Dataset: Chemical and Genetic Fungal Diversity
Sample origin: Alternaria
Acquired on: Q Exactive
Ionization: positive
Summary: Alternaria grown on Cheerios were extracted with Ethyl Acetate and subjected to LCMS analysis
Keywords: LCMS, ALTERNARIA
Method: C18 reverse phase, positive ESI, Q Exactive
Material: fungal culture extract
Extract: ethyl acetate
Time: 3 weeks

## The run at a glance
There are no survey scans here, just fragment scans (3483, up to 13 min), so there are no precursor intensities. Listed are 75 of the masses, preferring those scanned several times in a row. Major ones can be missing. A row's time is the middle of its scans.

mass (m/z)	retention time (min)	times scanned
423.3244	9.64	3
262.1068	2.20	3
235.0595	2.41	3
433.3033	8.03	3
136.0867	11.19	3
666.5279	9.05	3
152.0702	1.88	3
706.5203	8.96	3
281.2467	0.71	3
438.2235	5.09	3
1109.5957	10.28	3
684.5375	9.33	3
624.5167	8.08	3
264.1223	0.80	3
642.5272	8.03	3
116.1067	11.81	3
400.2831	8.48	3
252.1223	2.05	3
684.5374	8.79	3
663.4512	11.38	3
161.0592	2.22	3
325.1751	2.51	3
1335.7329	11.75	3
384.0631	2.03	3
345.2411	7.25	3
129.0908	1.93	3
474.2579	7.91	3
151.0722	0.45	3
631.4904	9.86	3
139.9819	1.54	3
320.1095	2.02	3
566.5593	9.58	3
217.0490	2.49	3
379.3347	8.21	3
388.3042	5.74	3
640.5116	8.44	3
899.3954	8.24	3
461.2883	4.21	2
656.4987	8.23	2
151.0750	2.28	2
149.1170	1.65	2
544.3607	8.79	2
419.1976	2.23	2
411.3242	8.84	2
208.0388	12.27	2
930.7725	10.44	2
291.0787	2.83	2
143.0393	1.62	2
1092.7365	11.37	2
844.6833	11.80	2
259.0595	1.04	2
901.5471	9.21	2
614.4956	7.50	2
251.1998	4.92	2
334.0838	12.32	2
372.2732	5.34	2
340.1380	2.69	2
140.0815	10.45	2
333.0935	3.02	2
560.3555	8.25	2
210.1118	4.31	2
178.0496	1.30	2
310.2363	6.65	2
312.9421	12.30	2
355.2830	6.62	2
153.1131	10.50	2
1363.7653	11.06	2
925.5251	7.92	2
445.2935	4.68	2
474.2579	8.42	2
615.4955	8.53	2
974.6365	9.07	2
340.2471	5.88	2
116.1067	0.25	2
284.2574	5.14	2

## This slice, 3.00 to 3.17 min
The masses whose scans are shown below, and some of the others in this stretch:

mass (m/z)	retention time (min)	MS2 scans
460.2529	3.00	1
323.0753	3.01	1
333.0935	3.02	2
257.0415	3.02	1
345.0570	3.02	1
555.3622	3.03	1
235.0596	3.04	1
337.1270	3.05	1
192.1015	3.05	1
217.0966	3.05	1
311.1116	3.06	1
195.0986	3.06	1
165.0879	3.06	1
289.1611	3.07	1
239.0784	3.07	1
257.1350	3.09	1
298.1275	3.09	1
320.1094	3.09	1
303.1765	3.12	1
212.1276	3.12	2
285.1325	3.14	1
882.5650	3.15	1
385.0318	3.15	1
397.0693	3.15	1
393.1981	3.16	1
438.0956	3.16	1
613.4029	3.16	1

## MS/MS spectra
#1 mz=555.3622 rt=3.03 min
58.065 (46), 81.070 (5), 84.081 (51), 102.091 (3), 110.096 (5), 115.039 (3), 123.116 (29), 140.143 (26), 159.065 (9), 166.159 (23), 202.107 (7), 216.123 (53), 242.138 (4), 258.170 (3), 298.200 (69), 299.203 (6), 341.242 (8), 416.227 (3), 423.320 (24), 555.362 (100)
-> C29H51N2O8+; most likely C29H50N2O8 as [M+H]+. No structure assigned.
Fragment ions: 58.065: C3H8N+ | 81.070: C6H9+ | 84.081: C5H10N+ | 102.091: C5H12NO+ | 110.096: C7H12N+ | 115.039: C5H7O3+ | 123.116: C9H15+ | 140.143: C9H18N+ | 159.065: C7H11O4+ | 166.159: C11H20N+ | 202.107: C9H16NO4+ | 216.123: C10H18NO4+ | 242.138: C12H20NO4+ | 298.200: C16H28NO4+ | 341.242: C18H33N2O4+ | 416.227: C20H34NO8+ | 423.320: C24H43N2O4+ | 555.362: C29H51N2O8+ (precursor)

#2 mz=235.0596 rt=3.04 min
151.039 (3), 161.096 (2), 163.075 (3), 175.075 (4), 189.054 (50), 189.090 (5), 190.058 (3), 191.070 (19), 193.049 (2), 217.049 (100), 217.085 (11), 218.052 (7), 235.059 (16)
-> C12H11O5+; most likely C12H10O5 as [M+H]+. No structure assigned.
Fragment ions: 189.054: C11H9O3+ | 191.070: C11H11O3+ | 217.049: C12H9O4+ | 235.059: C12H11O5+ (precursor)
Chance of each structure for C12H10O5 [M+H]+: Cc1cc(=O)c2c(CC(=O)O)cc(O)cc2o1 12% | Anhydrobrazilic Acid, COc1ccc2c(=O)c(CC(=O)O)coc2c1 8% | 6-acetyl-5,7-dihydroxy-2-methylchromen-4-one, CC(=O)c1c(O)cc2oc(C)cc(=O)c2c1O 4% | other 76%

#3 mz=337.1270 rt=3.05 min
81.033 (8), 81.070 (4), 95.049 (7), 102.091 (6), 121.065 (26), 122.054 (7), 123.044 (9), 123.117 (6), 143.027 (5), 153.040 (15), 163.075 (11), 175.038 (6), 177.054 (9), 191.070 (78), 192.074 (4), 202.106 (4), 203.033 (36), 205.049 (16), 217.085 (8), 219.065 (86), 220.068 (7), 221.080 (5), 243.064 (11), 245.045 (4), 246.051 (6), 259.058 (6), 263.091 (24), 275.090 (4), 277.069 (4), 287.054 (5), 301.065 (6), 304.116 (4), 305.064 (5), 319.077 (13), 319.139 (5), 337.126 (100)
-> Composition C17H21O7+; not identified further.
Fragment ions: 81.033: C5H5O+ | 81.070: C6H9+ | 95.049: C6H7O+ | 121.065: C8H9O+ | 123.044: C7H7O2+ | 123.117: C9H15+ | 163.075: C10H11O2+ | 175.038: C10H7O3+ | 177.054: C10H9O3+ | 191.070: C11H11O3+ | 203.033: C11H7O4+ | 205.049: C11H9O4+ | 217.085: C13H13O3+ | 219.065: C12H11O4+ | 221.080: C12H13O4+ | 243.064: C14H11O4+ | 263.091: C14H15O5+ | 275.090: C15H15O5+ | 277.069: C14H13O6+ | 337.126: C17H21O7+ (precursor)

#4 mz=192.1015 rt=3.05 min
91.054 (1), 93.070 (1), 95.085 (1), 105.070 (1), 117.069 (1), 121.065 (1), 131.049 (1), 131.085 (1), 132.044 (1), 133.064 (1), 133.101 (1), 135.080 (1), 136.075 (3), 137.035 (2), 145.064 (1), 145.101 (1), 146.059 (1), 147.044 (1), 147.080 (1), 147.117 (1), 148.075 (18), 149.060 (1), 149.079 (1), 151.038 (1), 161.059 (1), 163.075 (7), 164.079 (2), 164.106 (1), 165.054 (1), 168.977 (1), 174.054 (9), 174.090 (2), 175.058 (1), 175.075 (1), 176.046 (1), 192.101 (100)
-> Composition C11H14NO2+; not identified further.
Fragment ions: 105.070: C8H9+ | 121.065: C8H9O+ | 131.049: C9H7O+ | 131.085: C10H11+ | 132.044: C8H6NO+ | 133.064: C9H9O+ | 133.101: C10H13+ | 135.080: C9H11O+ | 136.075: C8H10NO+ | 145.064: C10H9O+ | 146.059: C9H8NO+ | 147.080: C10H11O+ | 148.075: C9H10NO+ | 149.060: C9H9O2+ | 161.059: C10H9O2+ | 163.075: C10H11O2+ | 164.106: C10H14NO+ | 174.090: C11H12NO+ | 175.075: C11H11O2+ | 192.101: C11H14NO2+ (precursor)

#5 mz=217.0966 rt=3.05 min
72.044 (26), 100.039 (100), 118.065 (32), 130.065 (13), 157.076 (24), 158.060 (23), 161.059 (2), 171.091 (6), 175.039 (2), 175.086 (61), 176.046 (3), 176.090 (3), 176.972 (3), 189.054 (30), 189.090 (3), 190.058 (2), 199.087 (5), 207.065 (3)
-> Composition C12H13N2O2+; not identified further.
Fragment ions: 72.044: C3H6NO+ | 100.039: C4H6NO2+ | 118.065: C8H8N+ | 130.065: C9H8N+ | 157.076: C10H9N2+ | 158.060: C10H8NO+ | 171.091: C11H11N2+ | 175.086: C10H11N2O+ | 199.087: C12H11N2O+

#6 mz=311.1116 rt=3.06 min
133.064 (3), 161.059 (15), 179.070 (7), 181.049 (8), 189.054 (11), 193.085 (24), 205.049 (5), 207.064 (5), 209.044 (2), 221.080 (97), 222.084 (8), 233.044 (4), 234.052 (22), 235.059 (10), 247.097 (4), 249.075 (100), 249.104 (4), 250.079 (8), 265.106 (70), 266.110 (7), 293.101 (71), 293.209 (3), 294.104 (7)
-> C15H19O7+; most likely C15H18O7 as [M+H]+. No structure assigned.
Fragment ions: 161.059: C10H9O2+ | 179.070: C10H11O3+ | 181.049: C9H9O4+ | 189.054: C11H9O3+ | 193.085: C11H13O3+ | 205.049: C11H9O4+ | 207.064: C11H11O4+ | 221.080: C12H13O4+ | 233.044: C12H9O5+ | 234.052: C12H10O5+• | 235.059: C12H11O5+ | 247.097: C14H15O4+ | 249.075: C13H13O5+ | 265.106: C14H17O5+ | 293.101: C15H17O6+

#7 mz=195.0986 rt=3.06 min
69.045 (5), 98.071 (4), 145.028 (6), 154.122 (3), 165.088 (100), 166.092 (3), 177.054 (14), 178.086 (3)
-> Composition C7H11N6O+; not identified further. May be an in-source fragment.
Fragment ions: 69.045: C3H5N2+ | 165.088: C6H9N6+

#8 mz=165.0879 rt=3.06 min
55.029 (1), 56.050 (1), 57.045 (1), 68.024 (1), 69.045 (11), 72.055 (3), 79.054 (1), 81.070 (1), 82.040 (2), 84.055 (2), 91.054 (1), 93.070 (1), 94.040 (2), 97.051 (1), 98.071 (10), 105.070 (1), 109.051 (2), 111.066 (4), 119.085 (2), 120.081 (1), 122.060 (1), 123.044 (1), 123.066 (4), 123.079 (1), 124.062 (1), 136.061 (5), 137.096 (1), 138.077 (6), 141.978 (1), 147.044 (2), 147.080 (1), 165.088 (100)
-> C6H9N6+; most likely C6H8N6 as [M+H]+. No structure assigned.
Fragment ions: 55.029: C2H3N2+ | 56.050: C3H6N+ | 57.045: C2H5N2+ | 69.045: C3H5N2+ | 82.040: C3H4N3+ | 84.055: C3H6N3+ | 94.040: C4H4N3+ | 98.071: C4H8N3+ | 109.051: C4H5N4+ | 111.066: C4H7N4+ | 123.066: C5H7N4+ | 136.061: C5H6N5+ | 138.077: C5H8N5+ | 165.088: C6H9N6+ (precursor)

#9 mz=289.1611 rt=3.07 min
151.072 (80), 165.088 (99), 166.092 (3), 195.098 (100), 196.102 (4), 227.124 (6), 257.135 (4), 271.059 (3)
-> [M+H]+ of C10H20N6O4; best candidate, uncertain: COCN(CO)c1nc(N)nc(N(COC)COC)n1. Likely class: Organooxygen compounds.
Fragment ions: 195.098: C7H11N6O+ | 227.124: C8H15N6O2+ | 257.135: C9H17N6O3+
Chance of each structure for C10H20N6O4 [M+H]+: COCN(CO)c1nc(N)nc(N(COC)COC)n1 50% | COCNc1nc(NCOC)nc(N(CO)COC)n1 13% | other 37%

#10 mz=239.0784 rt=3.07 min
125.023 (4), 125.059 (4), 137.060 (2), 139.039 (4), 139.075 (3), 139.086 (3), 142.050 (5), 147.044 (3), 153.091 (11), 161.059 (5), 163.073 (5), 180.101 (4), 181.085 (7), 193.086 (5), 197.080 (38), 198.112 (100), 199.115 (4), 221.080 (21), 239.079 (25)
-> Best ion formula, uncertain: C12H12N2NaO2+. This ion alone may not settle the call. Some main peaks are unassigned, so the spectrum may be mixed.

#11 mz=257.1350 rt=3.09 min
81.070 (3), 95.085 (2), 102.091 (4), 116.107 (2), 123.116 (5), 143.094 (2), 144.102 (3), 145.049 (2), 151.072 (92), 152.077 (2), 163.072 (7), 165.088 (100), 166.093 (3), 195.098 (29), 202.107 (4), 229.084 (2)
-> Not annotated.

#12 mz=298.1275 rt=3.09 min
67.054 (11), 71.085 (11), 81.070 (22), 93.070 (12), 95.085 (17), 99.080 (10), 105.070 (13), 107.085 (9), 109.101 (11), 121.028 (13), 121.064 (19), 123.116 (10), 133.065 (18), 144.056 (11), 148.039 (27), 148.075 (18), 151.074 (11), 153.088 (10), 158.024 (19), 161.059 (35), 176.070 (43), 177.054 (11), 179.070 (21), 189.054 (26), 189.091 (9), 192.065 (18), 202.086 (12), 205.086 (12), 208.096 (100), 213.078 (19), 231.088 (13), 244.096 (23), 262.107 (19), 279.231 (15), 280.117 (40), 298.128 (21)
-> [M+H]+ of C14H19NO6; best candidate, uncertain: Triticone E, CCC=C1C=CC(=O)C(O)C12C(=O)N(OC)C(C)(O)C2O.
Fragment ions: 67.054: C5H7+ | 71.085: C5H11+ | 81.070: C6H9+ | 93.070: C7H9+ | 95.085: C7H11+ | 99.080: C6H11O+ | 105.070: C8H9+ | 107.085: C8H11+ | 109.101: C8H13+ | 121.028: C7H5O2+ | 121.064: C8H9O+ | 123.116: C9H15+ | 133.065: C9H9O+ | 144.056: C10H8O+• | 148.039: C8H6NO2+ | 148.075: C9H10NO+ | 151.074: C9H11O2+ | 161.059: C10H9O2+ | 176.070: C10H10NO2+ | 177.054: C10H9O3+ | 179.070: C10H11O3+ | 189.054: C11H9O3+ | 189.091: C12H13O2+ | 192.065: C10H10NO3+ | 202.086: C12H12NO2+ | 205.086: C12H13O3+ | 208.096: C11H14NO3+ | 213.078: C13H11NO2+• | 231.088: C13H13NO3+• | 244.096: C14H14NO3+ | 262.107: C14H16NO4+ | 280.117: C14H18NO5+ | 298.128: C14H20NO6+ (precursor)
Chance of each structure for C14H19NO6 [M+H]+: Triticone E, CCC=C1C=CC(=O)C(O)C12C(=O)N(OC)C(C)(O)C2O 65% | other 35%

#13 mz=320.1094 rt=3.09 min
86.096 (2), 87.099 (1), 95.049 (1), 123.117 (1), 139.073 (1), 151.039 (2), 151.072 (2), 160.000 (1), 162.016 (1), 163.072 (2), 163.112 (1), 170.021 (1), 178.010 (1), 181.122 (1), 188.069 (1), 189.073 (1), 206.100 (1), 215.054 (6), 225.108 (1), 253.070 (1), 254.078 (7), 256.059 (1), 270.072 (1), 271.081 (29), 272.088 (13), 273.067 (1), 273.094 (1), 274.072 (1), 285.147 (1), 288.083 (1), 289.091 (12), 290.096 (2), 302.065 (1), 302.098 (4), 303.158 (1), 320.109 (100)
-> C14H19NNaO6+; most likely C14H19NO6 as [M+Na]+. No structure assigned.
Fragment ions: 86.096: C5H12N+ | 151.039: C8H7O3+ | 151.072: C7H12NaO2+ | 163.072: C8H12NaO2+ | 178.010: C6H5NNaO4+ | 188.069: C11H10NO2+ | 189.073: C6H14NaO5+ | 215.054: C9H11O6+ | 272.088: C13H15NNaO4+ | 289.091: C13H16NNaO5+• | 302.098: C14H17NNaO5+ | 320.109: C14H19NNaO6+ (precursor)
Chance of each structure for C14H19NO6 [M+Na]+: Triticone E, CCC=C1C=CC(=O)C(O)C12C(=O)N(OC)C(C)(O)C2O 18% | other 82%

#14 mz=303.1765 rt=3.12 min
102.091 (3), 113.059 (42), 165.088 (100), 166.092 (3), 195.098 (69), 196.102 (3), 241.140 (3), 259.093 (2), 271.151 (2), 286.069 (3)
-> Composition C11H23N6O4+; not identified further.
Fragment ions: 113.059: C6H9O2+ | 165.088: C6H9N6+

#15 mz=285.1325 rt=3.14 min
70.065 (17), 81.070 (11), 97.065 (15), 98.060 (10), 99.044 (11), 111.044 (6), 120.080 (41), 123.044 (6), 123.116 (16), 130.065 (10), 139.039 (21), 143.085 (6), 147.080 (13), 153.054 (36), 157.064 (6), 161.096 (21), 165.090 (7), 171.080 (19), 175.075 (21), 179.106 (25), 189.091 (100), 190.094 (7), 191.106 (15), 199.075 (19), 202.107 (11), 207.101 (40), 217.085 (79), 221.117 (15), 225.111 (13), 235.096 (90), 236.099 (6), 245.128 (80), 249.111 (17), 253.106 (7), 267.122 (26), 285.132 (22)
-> Mass differences fit H2O to 267.122, 2 H2O to 249.111, C2H4O2 to 225.111, CH2O2 + H2O to 221.117. By mass alone: 153.054 C8H9O3+, 139.039 C7H7O3+, 130.065 C9H8N+, 123.116 C9H15+, 123.044 C7H7O2+, 120.080 C8H10N+, 111.044 C6H7O2+, 99.044 C5H7O2+, 98.060 C5H8NO+, 97.065 C6H9O+, 81.070 C6H9+, 70.065 C4H8N+. Possible markers: 120.080 (phenylalanine immonium), 70.065 (proline immonium).

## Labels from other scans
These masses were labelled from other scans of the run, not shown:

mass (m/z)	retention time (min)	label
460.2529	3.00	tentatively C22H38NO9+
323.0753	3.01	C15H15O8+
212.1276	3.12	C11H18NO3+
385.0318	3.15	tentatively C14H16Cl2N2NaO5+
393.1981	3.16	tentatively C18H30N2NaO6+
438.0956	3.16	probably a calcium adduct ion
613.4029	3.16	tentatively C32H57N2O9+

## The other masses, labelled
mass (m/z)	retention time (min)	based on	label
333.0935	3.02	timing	probably [M+Na]+ of the molecule that gives 311.1116 (C15H18O7)
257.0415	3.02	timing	probably [M+Na]+ of the molecule that gives 235.0596 (C12H10O5)
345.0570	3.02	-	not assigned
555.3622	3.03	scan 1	probably C29H50N2O8 [M+H]+
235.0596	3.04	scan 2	probably C12H10O5 [M+H]+
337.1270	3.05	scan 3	C17H21O7+
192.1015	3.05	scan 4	C11H14NO2+
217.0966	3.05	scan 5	C12H13N2O2+
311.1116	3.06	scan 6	probably C15H18O7 [M+H]+
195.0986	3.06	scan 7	probably C7H11N6O+
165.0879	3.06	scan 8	probably C6H8N6 [M+H]+
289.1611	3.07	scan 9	tentatively COCN(CO)c1nc(N)nc(N(COC)COC)n1, C10H20N6O4 [M+H]+, usually a lab contaminant
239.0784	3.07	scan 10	tentatively C12H12N2NaO2+ (the spectrum may be mixed)
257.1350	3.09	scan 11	not assigned
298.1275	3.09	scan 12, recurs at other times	tentatively Triticone E, C14H19NO6 [M+H]+ (perhaps background, or a peak's tail)
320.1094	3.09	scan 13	probably C14H19NO6 [M+Na]+
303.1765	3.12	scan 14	C11H23N6O4+
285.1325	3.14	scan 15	not assigned
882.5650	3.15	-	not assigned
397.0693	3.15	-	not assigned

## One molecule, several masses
- At 3.04 min, 2 masses probably come from one molecule, C12H10O5: 235.0596 [M+H]+ and 257.0415 [M+Na]+.
- At 3.06 min, 2 masses probably come from one molecule, C15H18O7: 311.1116 [M+H]+ and 333.0935 [M+Na]+.